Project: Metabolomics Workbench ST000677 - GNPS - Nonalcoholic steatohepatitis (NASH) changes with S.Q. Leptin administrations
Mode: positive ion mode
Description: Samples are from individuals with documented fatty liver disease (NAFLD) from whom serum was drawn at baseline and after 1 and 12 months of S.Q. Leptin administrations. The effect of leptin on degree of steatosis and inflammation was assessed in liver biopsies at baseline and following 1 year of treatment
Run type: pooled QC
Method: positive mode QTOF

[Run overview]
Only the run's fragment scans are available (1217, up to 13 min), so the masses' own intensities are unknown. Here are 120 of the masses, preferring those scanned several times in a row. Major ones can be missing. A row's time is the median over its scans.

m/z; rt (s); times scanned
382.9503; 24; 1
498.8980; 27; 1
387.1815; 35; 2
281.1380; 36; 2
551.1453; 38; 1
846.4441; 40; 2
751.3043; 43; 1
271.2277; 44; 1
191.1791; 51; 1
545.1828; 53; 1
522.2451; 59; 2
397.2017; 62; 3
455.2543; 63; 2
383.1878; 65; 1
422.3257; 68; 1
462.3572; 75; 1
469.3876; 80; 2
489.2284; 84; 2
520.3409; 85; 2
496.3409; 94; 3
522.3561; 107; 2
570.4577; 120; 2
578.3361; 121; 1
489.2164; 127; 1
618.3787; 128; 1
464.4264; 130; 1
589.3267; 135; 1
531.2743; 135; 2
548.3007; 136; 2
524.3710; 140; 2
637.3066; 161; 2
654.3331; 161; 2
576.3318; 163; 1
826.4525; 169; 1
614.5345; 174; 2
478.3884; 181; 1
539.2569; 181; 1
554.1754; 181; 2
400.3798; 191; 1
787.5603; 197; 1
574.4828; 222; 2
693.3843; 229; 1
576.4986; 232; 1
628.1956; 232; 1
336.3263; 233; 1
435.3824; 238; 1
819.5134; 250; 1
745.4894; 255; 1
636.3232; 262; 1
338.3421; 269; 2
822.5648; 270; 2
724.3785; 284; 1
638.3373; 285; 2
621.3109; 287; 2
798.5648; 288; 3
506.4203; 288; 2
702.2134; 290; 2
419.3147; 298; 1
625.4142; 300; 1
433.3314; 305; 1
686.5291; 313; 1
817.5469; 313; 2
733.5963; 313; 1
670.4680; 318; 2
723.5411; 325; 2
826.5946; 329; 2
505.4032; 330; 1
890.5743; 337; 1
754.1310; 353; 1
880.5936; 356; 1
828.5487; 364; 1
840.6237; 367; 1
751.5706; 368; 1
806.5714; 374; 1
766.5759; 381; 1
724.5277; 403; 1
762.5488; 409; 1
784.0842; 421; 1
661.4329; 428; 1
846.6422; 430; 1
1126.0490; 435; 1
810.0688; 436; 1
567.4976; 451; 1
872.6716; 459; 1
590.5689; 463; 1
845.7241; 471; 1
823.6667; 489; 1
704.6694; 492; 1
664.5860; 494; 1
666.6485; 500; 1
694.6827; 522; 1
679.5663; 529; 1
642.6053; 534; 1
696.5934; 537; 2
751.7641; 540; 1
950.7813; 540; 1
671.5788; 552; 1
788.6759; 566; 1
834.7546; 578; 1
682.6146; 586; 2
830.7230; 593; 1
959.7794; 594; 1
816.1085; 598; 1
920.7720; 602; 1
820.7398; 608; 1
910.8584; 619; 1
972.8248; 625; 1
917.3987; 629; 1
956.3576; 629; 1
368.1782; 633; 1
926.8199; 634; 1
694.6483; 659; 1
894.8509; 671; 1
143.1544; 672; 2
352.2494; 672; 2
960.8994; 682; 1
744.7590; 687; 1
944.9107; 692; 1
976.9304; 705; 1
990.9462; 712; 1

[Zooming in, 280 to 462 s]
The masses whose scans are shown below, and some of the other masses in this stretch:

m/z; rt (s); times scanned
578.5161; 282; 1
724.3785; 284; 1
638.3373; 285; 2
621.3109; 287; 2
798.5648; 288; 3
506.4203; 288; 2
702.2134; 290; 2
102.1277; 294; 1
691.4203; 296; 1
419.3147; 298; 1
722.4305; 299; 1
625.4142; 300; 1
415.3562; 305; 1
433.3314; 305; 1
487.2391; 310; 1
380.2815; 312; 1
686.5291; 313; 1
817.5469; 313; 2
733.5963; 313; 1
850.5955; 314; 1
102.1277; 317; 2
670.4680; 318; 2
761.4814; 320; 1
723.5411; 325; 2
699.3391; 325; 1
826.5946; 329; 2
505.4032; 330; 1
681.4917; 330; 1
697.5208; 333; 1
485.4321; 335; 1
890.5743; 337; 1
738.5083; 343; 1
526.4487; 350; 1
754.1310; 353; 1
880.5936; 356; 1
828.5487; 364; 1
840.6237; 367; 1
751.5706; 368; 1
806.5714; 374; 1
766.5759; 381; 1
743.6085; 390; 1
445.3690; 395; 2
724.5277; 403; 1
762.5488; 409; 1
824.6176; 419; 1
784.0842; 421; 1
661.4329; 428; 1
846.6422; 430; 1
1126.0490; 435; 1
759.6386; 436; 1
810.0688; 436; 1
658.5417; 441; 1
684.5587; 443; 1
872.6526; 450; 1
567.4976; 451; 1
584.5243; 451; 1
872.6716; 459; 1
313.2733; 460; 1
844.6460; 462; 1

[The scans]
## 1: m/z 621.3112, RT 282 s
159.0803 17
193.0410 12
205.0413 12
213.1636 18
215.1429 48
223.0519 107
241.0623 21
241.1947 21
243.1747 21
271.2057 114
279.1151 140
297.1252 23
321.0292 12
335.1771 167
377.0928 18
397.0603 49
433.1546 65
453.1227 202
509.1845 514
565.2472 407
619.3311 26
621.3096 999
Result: C33H51O7P2+; most likely C33H50O7P2 as [M+H]+. No structure assigned. Class: Benzene and substituted derivatives.
Peaks: 215.1429 C15H19O+ | 223.0519 C11H12O3P+ | 241.0623 C11H14O4P+ | 241.1947 C18H25+ | 243.1747 C17H23O+ | 271.2057 C19H27O+ | 297.1252 C15H22O4P+ | 397.0603 C17H19O7P2+ | 433.1546 C19H31O7P2+ | 453.1227 C21H27O7P2+ | 509.1845 C25H35O7P2+ | 565.2472 C29H43O7P2+ | 621.3096 C33H51O7P2+ (precursor)

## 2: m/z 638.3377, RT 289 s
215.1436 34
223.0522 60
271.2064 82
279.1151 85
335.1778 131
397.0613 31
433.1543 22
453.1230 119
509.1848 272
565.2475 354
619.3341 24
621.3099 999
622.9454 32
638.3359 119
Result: Elutes with scan 1, and the two masses fit one molecule, C33H50O7P2, as [M+H]+ there and [M+NH4]+ here. The ion is then C33H54NO7P2+.
Structure candidates for C33H50O7P2 [M+NH4]+, most likely first: CC(C)(C)c1ccc(OP2OCC3(CO2)COP(=O)(Oc2ccc(C(C)(C)C)cc2C(C)(C)C)OC3)c(C(C)(C)C)c1 39% | other 61%
Peaks: 223.0522 C11H12O3P+ | 271.2064 C19H27O+ | 453.1230 C21H27O7P2+ | 509.1848 C25H35O7P2+ | 565.2475 C29H43O7P2+ | 621.3099 C33H51O7P2+ | 638.3359 C33H54NO7P2+ (precursor)

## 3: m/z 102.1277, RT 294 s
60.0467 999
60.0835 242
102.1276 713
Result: Best ion formula, uncertain: C6H16N+.

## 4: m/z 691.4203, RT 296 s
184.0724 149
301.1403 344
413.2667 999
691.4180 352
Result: C40H60NaO8+; most likely C40H60O8 as [M+Na]+. No structure assigned.
Peaks: 301.1403 C16H22NaO4+ | 691.4180 C40H60NaO8+ (precursor)

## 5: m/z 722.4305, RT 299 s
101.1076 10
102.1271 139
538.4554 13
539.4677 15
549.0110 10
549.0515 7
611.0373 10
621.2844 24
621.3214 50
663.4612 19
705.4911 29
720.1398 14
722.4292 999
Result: Small ions: 102.1271 C6H16N+, 101.1076 C5H13N2+.

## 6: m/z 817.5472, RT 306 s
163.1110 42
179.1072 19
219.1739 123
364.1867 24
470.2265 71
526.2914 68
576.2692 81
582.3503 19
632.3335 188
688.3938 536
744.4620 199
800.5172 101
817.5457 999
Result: Best ion formula, uncertain: C48H73N4O7+. This scan alone may not settle the call.
Peaks: 163.1110 C11H15O+ | 219.1739 C15H23O+ | 364.1867 C18H26N3O5+ | 470.2265 C25H32N3O6+ | 576.2692 C32H38N3O7+ | 632.3335 C36H46N3O7+ | 688.3938 C40H54N3O7+ | 744.4620 C44H62N3O7+ | 800.5172 C48H70N3O7+ | 817.5457 C48H73N4O7+ (precursor)

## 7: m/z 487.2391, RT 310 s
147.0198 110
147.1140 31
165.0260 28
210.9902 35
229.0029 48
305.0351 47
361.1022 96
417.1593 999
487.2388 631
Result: C24H41O6P2+; most likely C24H40O6P2 as [M+H]+. No structure assigned.
Structure candidates for C24H40O6P2 [M+H]+, most likely first: CC(C)(C)COP1OCC2(CO1)COP(Oc1ccc(C(C)(C)C)cc1C(C)(C)C)OC2 (in silico) 20% | other 80%
Peaks: 147.0198 C5H8O3P+ | 229.0029 C5H11O6P2+ | 305.0351 C11H15O6P2+ | 417.1593 C19H31O6P2+ | 487.2388 C24H41O6P2+ (precursor)

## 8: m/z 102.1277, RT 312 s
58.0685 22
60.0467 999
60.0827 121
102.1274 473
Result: Best ion formula, uncertain: C6H16N+.

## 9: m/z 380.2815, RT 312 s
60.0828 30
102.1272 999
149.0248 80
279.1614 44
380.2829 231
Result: Small ions: 102.1272 C6H16N+.

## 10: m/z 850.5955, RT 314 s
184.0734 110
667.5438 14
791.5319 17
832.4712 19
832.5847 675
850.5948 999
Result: Likely the lipid PC 40:6;O (C48H84NO9P, [M+H]+).
Peaks: 184.0734 C5H15NO4P+ | 832.5847 C48H83NO8P+ | 850.5948 C48H85NO9P+ (precursor)

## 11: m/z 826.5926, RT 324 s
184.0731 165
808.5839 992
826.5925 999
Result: A weak lead: PC 38:4;O, C46H84NO9P, [M+H]+. This scan alone may not settle the call.
Peaks: 184.0731 C5H15NO4P+ | 808.5839 C46H83NO8P+ | 826.5925 C46H85NO9P+ (precursor)

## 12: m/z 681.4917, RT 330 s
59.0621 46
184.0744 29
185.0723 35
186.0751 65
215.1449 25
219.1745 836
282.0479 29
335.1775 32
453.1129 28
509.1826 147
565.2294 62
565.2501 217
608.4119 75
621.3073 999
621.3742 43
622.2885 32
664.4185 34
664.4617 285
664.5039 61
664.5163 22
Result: Best ion formula, uncertain: C36H71N2NaO6P+. Another ion of the same compound would help confirm this.

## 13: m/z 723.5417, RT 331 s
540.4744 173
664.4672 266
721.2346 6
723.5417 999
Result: A weak lead: SM 34:2;O2, C39H77N2O6P, [M+Na]+.
Peaks: 664.4672 C36H68NNaO6P+ | 723.5417 C39H77N2NaO6P+ (precursor)

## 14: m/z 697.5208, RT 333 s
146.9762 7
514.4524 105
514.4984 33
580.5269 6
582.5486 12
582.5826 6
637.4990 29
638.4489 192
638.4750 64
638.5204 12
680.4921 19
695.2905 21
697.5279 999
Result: Likely the lipid SM 32:1;O2 (C37H75N2O6P, [M+Na]+).
Peaks: 638.4489 C34H66NNaO6P+ | 697.5279 C37H75N2NaO6P+ (precursor)

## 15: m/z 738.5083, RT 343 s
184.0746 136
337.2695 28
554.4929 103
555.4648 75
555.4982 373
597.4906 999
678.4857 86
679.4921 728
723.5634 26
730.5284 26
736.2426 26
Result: Best ion formula, uncertain: C41H73NO8P+.
Peaks: 554.4929 C37H64NO2+ | 555.4982 C34H67O5+ | 597.4906 C39H65O4+ | 678.4857 C39H69NO6P+ | 679.4921 C39H70NO6P+•

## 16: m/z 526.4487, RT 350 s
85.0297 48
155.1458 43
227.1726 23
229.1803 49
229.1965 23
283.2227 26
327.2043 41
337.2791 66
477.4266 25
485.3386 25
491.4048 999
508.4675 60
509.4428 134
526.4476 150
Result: Composition C31H60NO5+; not identified further. This scan alone may not settle the call.

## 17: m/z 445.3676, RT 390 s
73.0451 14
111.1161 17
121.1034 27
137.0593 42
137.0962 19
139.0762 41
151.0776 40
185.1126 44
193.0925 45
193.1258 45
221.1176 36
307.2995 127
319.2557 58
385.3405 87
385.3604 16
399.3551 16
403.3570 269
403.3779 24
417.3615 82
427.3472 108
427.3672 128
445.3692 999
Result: Composition C29H49O3+; not identified further. This scan alone may not settle the call.

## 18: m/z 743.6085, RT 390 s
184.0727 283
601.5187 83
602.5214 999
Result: Composition C42H84N2O6P+; not identified further. This scan alone may not settle the call.

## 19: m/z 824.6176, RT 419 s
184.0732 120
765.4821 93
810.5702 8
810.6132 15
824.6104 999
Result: C47H87NO8P+; most likely C47H86NO8P as [M+H]+. No structure assigned.
Peaks: 184.0732 C5H15NO4P+ | 824.6104 C47H87NO8P+ (precursor)

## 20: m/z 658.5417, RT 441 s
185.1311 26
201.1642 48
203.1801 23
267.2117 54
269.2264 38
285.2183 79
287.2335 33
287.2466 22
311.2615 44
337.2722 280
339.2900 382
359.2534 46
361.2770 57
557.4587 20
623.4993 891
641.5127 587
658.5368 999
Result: Best ion formula, uncertain: C41H72NO5+.
Peaks: 201.1642 C15H21+ | 267.2117 C20H27+ | 269.2264 C20H29+ | 337.2722 C21H37O3+ | 339.2900 C21H39O3+ | 623.4993 C41H67O4+ | 641.5127 C41H69O5+ | 658.5368 C41H72NO5+ (precursor)

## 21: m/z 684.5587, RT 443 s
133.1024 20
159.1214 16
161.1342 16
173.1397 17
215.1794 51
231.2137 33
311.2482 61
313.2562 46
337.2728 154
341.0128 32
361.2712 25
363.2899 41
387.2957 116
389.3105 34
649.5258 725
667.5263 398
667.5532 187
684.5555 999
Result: Composition C43H74NO5+; not identified further. This scan alone may not settle the call.
Peaks: 215.1794 C16H23+ | 337.2728 C21H37O3+ | 363.2899 C23H39O3+ | 667.5263 C43H71O5+ | 667.5532 C43H73NO4+• | 684.5555 C43H74NO5+ (precursor)

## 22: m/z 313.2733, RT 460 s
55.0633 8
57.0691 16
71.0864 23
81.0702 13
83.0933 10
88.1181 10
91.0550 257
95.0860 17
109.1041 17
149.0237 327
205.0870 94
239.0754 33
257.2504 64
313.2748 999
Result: Composition C19H37O3+; not identified further.

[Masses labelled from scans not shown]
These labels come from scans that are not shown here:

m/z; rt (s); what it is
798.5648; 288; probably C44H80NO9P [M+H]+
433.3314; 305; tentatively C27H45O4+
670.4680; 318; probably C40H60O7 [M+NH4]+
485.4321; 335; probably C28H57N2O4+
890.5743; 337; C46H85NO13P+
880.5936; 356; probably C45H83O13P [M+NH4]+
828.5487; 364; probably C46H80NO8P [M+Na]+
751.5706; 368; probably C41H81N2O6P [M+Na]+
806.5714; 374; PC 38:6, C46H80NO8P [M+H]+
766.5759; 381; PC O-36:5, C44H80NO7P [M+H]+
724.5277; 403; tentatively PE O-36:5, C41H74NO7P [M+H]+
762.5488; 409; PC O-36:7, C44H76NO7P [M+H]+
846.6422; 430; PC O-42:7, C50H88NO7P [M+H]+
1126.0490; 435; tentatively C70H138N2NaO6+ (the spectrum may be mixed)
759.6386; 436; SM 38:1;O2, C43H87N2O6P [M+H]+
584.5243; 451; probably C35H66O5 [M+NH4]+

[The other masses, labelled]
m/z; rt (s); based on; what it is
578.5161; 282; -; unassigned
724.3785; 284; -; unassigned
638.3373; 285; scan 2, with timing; probably [M+NH4]+ of the molecule that gives 621.3109 (C33H50O7P2)
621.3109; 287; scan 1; probably C33H50O7P2 [M+H]+
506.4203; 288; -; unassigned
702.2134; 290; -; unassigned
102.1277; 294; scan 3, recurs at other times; tentatively C6H16N+ (perhaps background, or a peak's tail)
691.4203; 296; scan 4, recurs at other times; probably C40H60O8 [M+Na]+ (perhaps background, or a peak's tail)
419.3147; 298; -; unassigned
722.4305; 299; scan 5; unassigned
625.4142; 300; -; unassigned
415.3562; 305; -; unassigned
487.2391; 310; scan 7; probably C24H40O6P2 [M+H]+
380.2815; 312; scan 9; unassigned
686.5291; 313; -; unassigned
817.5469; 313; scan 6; tentatively C48H73N4O7+
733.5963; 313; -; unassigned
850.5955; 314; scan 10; likely PC 40:6;O, C48H84NO9P [M+H]+
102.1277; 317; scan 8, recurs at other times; tentatively C6H16N+ (perhaps background, or a peak's tail)
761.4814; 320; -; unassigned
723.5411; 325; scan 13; tentatively SM 34:2;O2, C39H77N2O6P [M+Na]+
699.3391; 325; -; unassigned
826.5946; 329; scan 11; tentatively PC 38:4;O, C46H84NO9P [M+H]+
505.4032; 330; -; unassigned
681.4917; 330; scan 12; tentatively C36H71N2NaO6P+
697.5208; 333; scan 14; likely SM 32:1;O2, C37H75N2O6P [M+Na]+
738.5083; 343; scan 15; tentatively C41H73NO8P+
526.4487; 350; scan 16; probably C31H60NO5+
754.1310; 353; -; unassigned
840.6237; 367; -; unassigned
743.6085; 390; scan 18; probably C42H84N2O6P+
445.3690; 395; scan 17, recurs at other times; probably C29H49O3+ (perhaps background, or a peak's tail)
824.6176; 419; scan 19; probably C47H86NO8P [M+H]+
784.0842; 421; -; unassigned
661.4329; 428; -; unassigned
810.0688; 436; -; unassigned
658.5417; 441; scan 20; tentatively C41H72NO5+
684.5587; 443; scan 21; probably C43H74NO5+
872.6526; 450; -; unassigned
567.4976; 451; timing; probably [M+H]+ of the molecule that gives 584.5243 (C35H66O5)
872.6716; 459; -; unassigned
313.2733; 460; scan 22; probably C19H37O3+
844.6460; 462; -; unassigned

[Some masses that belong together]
- At 287 s, 2 masses probably come from one molecule, C33H50O7P2: 621.3109 [M+H]+ and 638.3373 [M+NH4]+.
- At 451 s, 2 masses probably come from one molecule, C35H66O5: 584.5243 [M+NH4]+ and 567.4976 [M+H]+.